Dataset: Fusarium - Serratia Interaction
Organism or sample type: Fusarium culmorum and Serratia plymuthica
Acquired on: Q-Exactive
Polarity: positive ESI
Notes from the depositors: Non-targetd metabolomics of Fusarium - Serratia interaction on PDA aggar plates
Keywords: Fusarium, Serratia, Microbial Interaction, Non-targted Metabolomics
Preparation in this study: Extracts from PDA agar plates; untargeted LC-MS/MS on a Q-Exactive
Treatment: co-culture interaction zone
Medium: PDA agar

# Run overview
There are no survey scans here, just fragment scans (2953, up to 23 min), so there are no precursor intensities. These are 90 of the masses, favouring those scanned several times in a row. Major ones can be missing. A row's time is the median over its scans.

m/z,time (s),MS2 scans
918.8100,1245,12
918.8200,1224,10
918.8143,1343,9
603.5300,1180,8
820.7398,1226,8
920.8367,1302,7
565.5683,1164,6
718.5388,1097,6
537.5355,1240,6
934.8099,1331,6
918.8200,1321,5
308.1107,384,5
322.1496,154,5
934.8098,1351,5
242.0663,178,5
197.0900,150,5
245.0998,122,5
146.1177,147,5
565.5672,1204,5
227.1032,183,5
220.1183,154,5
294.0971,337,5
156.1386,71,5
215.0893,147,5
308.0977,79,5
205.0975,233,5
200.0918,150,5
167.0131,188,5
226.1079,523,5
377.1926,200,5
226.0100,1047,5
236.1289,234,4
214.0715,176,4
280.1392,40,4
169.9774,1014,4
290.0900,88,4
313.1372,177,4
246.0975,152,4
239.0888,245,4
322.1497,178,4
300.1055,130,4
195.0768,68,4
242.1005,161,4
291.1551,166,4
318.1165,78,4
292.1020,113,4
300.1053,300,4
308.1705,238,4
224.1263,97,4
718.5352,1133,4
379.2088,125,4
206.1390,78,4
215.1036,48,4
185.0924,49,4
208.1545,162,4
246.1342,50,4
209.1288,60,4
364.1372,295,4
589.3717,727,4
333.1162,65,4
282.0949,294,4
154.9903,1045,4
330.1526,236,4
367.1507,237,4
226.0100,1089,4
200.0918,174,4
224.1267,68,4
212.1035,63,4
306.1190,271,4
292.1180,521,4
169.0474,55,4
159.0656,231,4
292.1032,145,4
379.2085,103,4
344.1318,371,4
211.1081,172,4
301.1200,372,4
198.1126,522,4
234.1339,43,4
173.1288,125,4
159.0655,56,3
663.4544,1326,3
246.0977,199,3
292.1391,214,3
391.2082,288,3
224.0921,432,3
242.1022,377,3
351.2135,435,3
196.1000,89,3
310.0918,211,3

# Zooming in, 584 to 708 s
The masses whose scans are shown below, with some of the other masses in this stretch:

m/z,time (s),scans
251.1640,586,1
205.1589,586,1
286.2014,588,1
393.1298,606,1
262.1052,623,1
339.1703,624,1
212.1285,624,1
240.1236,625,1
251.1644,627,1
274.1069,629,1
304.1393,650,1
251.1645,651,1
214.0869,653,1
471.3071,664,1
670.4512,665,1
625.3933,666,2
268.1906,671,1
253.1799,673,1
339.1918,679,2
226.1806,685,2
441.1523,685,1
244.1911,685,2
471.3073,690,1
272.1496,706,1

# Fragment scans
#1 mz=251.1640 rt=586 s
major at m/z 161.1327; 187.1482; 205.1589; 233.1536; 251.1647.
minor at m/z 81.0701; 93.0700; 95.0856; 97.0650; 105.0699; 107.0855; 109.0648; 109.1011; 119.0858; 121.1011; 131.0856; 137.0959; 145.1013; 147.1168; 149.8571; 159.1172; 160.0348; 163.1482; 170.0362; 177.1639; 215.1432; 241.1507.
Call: Composition C15H23O3+; not identified further. Confidence 1.00.
Peaks:
- 81.0701: C6H9+
- 95.0856: C7H11+
- 107.0855: C8H11+
- 131.0856: C10H11+
- 145.1013: C11H13+
- 159.1172: C12H15+
- 161.1327: C12H17+
- 163.1482: C12H19+
- 177.1639: C13H21+
- 187.1482: C14H19+
- 205.1589: C14H21O+
- 215.1432: C15H19O+
- 233.1536: C15H21O2+
- 251.1647: C15H23O3+ (precursor)

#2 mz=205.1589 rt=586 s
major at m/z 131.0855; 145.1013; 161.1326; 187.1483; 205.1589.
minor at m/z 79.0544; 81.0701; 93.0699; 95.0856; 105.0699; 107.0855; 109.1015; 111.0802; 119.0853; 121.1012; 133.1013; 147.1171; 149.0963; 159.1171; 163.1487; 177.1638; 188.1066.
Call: Composition C14H21O+; not identified further. Confidence 1.00.
Peaks:
- 93.0699: C7H9+
- 95.0856: C7H11+
- 105.0699: C8H9+
- 107.0855: C8H11+
- 111.0802: C7H11O+
- 119.0853: C9H11+
- 121.1012: C9H13+
- 131.0855: C10H11+
- 133.1013: C10H13+
- 145.1013: C11H13+
- 147.1171: C11H15+
- 159.1171: C12H15+
- 161.1326: C12H17+
- 163.1487: C12H19+
- 177.1638: C13H21+
- 187.1483: C14H19+
- 205.1589: C14H21O+ (precursor)

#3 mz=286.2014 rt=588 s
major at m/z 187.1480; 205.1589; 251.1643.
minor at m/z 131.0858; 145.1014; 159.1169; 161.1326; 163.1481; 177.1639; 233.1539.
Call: Composition C15H28NO4+; not identified further. Confidence 1.00.
Peaks:
- 145.1014: C11H13+
- 161.1326: C12H17+
- 177.1639: C13H21+
- 187.1480: C14H19+
- 205.1589: C14H21O+
- 233.1539: C15H21O2+
- 251.1643: C15H23O3+

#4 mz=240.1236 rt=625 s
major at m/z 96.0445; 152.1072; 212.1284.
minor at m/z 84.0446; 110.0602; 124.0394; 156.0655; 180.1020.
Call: Composition C12H18NO4+; not identified further. Confidence 0.99.
Peaks:
- 96.0445: C5H6NO+
- 110.0602: C6H8NO+
- 124.0394: C6H6NO2+
- 152.1072: C9H14NO+
- 180.1020: C10H14NO2+
- 212.1284: C11H18NO3+

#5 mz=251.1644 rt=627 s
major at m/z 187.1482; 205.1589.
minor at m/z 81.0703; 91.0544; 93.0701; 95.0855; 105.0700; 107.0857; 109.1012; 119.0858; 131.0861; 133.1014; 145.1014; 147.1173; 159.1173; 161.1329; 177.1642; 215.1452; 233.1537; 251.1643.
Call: Ion C15H23O3+, likely [M+H]+ of C15H22O3; structure open. Confidence 0.90.
Peaks:
- 81.0703: C6H9+
- 93.0701: C7H9+
- 95.0855: C7H11+
- 105.0700: C8H9+
- 107.0857: C8H11+
- 119.0858: C9H11+
- 131.0861: C10H11+
- 145.1014: C11H13+
- 147.1173: C11H15+
- 159.1173: C12H15+
- 161.1329: C12H17+
- 177.1642: C13H21+
- 187.1482: C14H19+
- 205.1589: C14H21O+
- 233.1537: C15H21O2+
- 251.1643: C15H23O3+ (precursor)

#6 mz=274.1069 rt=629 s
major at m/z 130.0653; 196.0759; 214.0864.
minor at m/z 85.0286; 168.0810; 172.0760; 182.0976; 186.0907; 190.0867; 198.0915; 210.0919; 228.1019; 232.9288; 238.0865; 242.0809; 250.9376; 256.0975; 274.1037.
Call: Ion C15H16NO4+, likely [M+H]+ of C15H15NO4; structure open. Confidence 0.74.
Peaks:
- 85.0286: C4H5O2+
- 130.0653: C9H8N+
- 168.0810: C12H10N+
- 172.0760: C11H10NO+
- 190.0867: C11H12NO2+
- 196.0759: C13H10NO+
- 210.0919: C14H12NO+
- 214.0864: C13H12NO2+
- 228.1019: C14H14NO2+
- 238.0865: C15H12NO2+
- 256.0975: C15H14NO3+

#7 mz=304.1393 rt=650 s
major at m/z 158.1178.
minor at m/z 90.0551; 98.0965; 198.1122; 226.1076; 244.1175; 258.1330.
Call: Composition C13H22NO7+; not identified further. Confidence 1.00.
Peaks:
- 90.0551: C3H8NO2+
- 98.0965: C6H12N+
- 158.1178: C8H16NO2+
- 226.1076: C11H16NO4+
- 258.1330: C12H20NO5+

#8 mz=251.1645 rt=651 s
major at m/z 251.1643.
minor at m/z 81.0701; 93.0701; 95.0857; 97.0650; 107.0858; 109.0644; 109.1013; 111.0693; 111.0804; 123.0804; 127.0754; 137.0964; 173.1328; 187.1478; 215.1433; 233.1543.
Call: Ion C15H23O3+, likely [M+H]+ of C15H22O3; structure open. Confidence 0.96.
Peaks:
- 81.0701: C6H9+
- 93.0701: C7H9+
- 95.0857: C7H11+
- 97.0650: C6H9O+
- 107.0858: C8H11+
- 109.0644: C7H9O+
- 109.1013: C8H13+
- 111.0804: C7H11O+
- 123.0804: C8H11O+
- 127.0754: C7H11O2+
- 137.0964: C9H13O+
- 173.1328: C13H17+
- 187.1478: C14H19+
- 215.1433: C15H19O+
- 233.1543: C15H21O2+
- 251.1643: C15H23O3+ (precursor)

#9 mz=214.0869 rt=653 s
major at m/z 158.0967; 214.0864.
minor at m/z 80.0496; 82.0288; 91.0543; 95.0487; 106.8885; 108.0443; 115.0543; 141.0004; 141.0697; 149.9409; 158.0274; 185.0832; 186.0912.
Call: Ion formula probably C13H12NO2+. Confidence 0.66.
Peaks:
- 80.0496: C5H6N+
- 82.0288: C4H4NO+
- 91.0543: C7H7+
- 95.0487: C6H7O+
- 108.0443: C6H6NO+
- 115.0543: C9H7+
- 141.0697: C11H9+
- 158.0967: C11H12N+
- 186.0912: C12H12NO+
- 214.0864: C13H12NO2+ (precursor)

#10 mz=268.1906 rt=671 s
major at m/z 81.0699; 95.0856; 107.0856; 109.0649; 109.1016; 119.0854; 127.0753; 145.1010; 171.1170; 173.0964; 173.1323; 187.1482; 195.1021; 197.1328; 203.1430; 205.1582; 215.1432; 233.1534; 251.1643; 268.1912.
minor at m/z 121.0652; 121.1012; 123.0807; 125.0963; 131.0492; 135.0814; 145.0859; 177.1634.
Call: Ion C15H26NO3+, likely [M+NH4]+ of C15H22O3; structure open. Confidence 0.99.
Peaks:
- 81.0699: C6H9+
- 95.0856: C7H11+
- 107.0856: C8H11+
- 109.0649: C7H9O+
- 109.1016: C8H13+
- 119.0854: C9H11+
- 121.0652: C8H9O+
- 121.1012: C9H13+
- 123.0807: C8H11O+
- 125.0963: C8H13O+
- 127.0753: C7H11O2+
- 131.0492: C9H7O+
- 135.0814: C9H11O+
- 145.0859: C7H13O3+
- 145.1010: C11H13+
- 171.1170: C13H15+
- 173.0964: C12H13O+
- 173.1323: C13H17+
- 177.1634: C13H21+
- 187.1482: C14H19+
- 195.1021: C11H15O3+
- 197.1328: C15H17+
- 203.1430: C14H19O+
- 205.1582: C14H21O+
- 215.1432: C15H19O+
- 233.1534: C15H21O2+
- 251.1643: C15H23O3+
- 268.1912: C15H26NO3+ (precursor)

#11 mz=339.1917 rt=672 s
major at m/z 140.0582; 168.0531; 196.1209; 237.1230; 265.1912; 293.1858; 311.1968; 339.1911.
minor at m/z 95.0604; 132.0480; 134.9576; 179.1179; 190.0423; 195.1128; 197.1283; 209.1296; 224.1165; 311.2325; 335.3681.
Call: Ion C17H27N2O5+, likely [M+H]+ of C17H26N2O5; structure open. Confidence 0.75. Likely class: Carboxylic acids and derivatives.
Peaks:
- 95.0604: C5H7N2+
- 140.0582: C6H8N2O2+•
- 168.0531: C7H8N2O3+•
- 179.1179: C10H15N2O+
- 195.1128: C10H15N2O2+
- 196.1209: C10H16N2O2+•
- 197.1283: C10H17N2O2+
- 209.1296: C11H17N2O2+
- 224.1165: C11H16N2O3+•
- 237.1230: C12H17N2O3+
- 265.1912: C15H25N2O2+
- 293.1858: C16H25N2O3+
- 311.1968: C16H27N2O4+
- 339.1911: C17H27N2O5+ (precursor)

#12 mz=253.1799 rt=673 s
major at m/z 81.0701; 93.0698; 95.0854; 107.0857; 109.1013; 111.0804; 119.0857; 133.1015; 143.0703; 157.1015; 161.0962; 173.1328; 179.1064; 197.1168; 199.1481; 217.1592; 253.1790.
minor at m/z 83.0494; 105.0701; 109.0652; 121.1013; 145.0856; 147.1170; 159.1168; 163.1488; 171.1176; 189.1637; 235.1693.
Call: Ion C15H25O3+, likely [M+H]+ of C15H24O3; structure open. Confidence 0.91.
Peaks:
- 81.0701: C6H9+
- 83.0494: C5H7O+
- 93.0698: C7H9+
- 95.0854: C7H11+
- 105.0701: C8H9+
- 107.0857: C8H11+
- 109.0652: C7H9O+
- 109.1013: C8H13+
- 111.0804: C7H11O+
- 119.0857: C9H11+
- 121.1013: C9H13+
- 133.1015: C10H13+
- 143.0703: C7H11O3+
- 145.0856: C7H13O3+
- 147.1170: C11H15+
- 157.1015: C12H13+
- 159.1168: C12H15+
- 163.1488: C12H19+
- 171.1176: C13H15+
- 173.1328: C13H17+
- 179.1064: C11H15O2+
- 189.1637: C14H21+
- 197.1168: C11H17O3+
- 199.1481: C15H19+
- 217.1592: C15H21O+
- 235.1693: C15H23O2+
- 253.1790: C15H25O3+ (precursor)

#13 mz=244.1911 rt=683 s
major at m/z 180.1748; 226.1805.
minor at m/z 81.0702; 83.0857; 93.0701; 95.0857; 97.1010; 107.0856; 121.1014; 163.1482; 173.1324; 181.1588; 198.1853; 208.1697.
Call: Ion C13H26NO3+, likely [M+H]+ of C13H25NO3; structure open. Confidence 0.99. Likely class: Fatty Acyls.
Chance of each structure for C13H25NO3 [M+H]+:
- 13-amino-13-oxotridecanoic acid, NC(=O)CCCCCCCCCCCC(=O)O (in silico), p=0.21
- other, p=0.79
Peaks:
- 81.0702: C6H9+
- 83.0857: C6H11+
- 95.0857: C7H11+
- 97.1010: C7H13+
- 107.0856: C8H11+
- 121.1014: C9H13+
- 163.1482: C12H19+
- 173.1324: C13H17+
- 180.1748: C12H22N+
- 198.1853: C12H24NO+
- 208.1697: C13H22NO+
- 226.1805: C13H24NO2+

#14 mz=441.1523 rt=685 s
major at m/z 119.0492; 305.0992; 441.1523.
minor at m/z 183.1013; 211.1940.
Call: Composition C22H26NaO8+; not identified further. Confidence 0.95.
Chance of each structure for C22H26O8 [M+Na]+:
- Cc1ccccc1C(=O)Oc1ccc(CCOC2OC(CO)C(O)C(O)C2O)cc1, p=0.28
- Cc1ccc(C(=O)Oc2ccc(CCOC3OC(CO)C(O)C(O)C3O)cc2)cc1, p=0.04
- Cc1cccc(C(=O)Oc2ccc(CCOC3OC(CO)C(O)C(O)C3O)cc2)c1, p=0.03
- other, p=0.65
Peaks:
- 119.0492: C8H7O+
- 183.1013: C10H15O3+
- 305.0992: C14H18NaO6+
- 441.1523: C22H26NaO8+ (precursor)

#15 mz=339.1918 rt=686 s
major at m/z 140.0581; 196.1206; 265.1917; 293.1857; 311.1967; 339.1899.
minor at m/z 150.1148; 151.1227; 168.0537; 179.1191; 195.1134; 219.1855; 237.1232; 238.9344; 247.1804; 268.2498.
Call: Ion C17H27N2O5+, likely [M+H]+ of C17H26N2O5; structure open. Confidence 0.75.
Peaks:
- 140.0581: C6H8N2O2+•
- 151.1227: C9H15N2+
- 168.0537: C7H8N2O3+•
- 195.1134: C10H15N2O2+
- 196.1206: C10H16N2O2+•
- 237.1232: C12H17N2O3+
- 265.1917: C15H25N2O2+
- 293.1857: C16H25N2O3+
- 311.1967: C16H27N2O4+
- 339.1899: C17H27N2O5+ (precursor)

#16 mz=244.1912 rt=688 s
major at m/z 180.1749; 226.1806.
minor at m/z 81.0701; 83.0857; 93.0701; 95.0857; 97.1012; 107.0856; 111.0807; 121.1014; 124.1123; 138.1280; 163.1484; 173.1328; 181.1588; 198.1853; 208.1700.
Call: Ion C13H26NO3+, likely [M+H]+ of C13H25NO3; structure open. Confidence 0.99. Likely class: Fatty Acyls.
Chance of each structure for C13H25NO3 [M+H]+:
- 13-amino-13-oxotridecanoic acid, NC(=O)CCCCCCCCCCCC(=O)O (in silico), p=0.21
- other, p=0.79
Peaks:
- 81.0701: C6H9+
- 83.0857: C6H11+
- 95.0857: C7H11+
- 97.1012: C7H13+
- 107.0856: C8H11+
- 121.1014: C9H13+
- 163.1484: C12H19+
- 173.1328: C13H17+
- 180.1749: C12H22N+
- 181.1588: C12H21O+
- 198.1853: C12H24NO+
- 208.1700: C13H22NO+
- 226.1806: C13H24NO2+

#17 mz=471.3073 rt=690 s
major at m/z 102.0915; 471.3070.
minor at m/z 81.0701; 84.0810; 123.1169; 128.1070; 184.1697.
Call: Ion formula probably C24H43N2O7+. Confidence 0.80.
Peaks:
- 81.0701: C6H9+
- 84.0810: C5H10N+
- 102.0915: C5H12NO+
- 123.1169: C9H15+
- 128.1070: C7H14NO+
- 184.1697: C11H22NO+
- 471.3070: C24H43N2O7+ (precursor)

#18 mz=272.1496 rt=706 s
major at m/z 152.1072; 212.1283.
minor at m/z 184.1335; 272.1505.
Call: Composition C13H22NO5+; not identified further. Confidence 0.99. Likely class: Carboxylic acids and derivatives.
Peaks:
- 152.1072: C9H14NO+
- 184.1335: C10H18NO2+
- 212.1283: C11H18NO3+
- 272.1505: C13H22NO5+ (precursor)

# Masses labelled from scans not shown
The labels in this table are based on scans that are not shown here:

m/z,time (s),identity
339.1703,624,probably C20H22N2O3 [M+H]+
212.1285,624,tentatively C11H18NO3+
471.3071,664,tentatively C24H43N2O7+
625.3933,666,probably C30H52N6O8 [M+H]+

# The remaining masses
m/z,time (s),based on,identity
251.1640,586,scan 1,C15H23O3+
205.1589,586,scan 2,C14H21O+
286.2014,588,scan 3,C15H28NO4+
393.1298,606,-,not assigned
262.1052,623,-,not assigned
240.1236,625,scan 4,C12H18NO4+
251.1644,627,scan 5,probably C15H22O3 [M+H]+
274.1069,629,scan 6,probably C15H15NO4 [M+H]+
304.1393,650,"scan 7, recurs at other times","C13H22NO7+ (perhaps background, or a peak's tail)"
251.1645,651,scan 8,probably C15H22O3 [M+H]+
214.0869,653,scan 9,tentatively C13H12NO2+
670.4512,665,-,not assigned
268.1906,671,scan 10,probably C15H22O3 [M+NH4]+
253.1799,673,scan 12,probably C15H24O3 [M+H]+
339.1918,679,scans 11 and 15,probably C17H26N2O5 [M+H]+
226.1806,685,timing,probably [M+H-H2O]+ of the molecule that gives 244.1911 (C13H25NO3)
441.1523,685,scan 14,C22H26NaO8+
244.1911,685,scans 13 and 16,probably C13H25NO3 [M+H]+
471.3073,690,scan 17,tentatively C24H43N2O7+
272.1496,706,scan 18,C13H22NO5+

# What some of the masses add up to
- At 685 s, 2 masses probably come from one molecule, C13H25NO3: 244.1911 [M+H]+ and 226.1806 [M+H-H2O]+.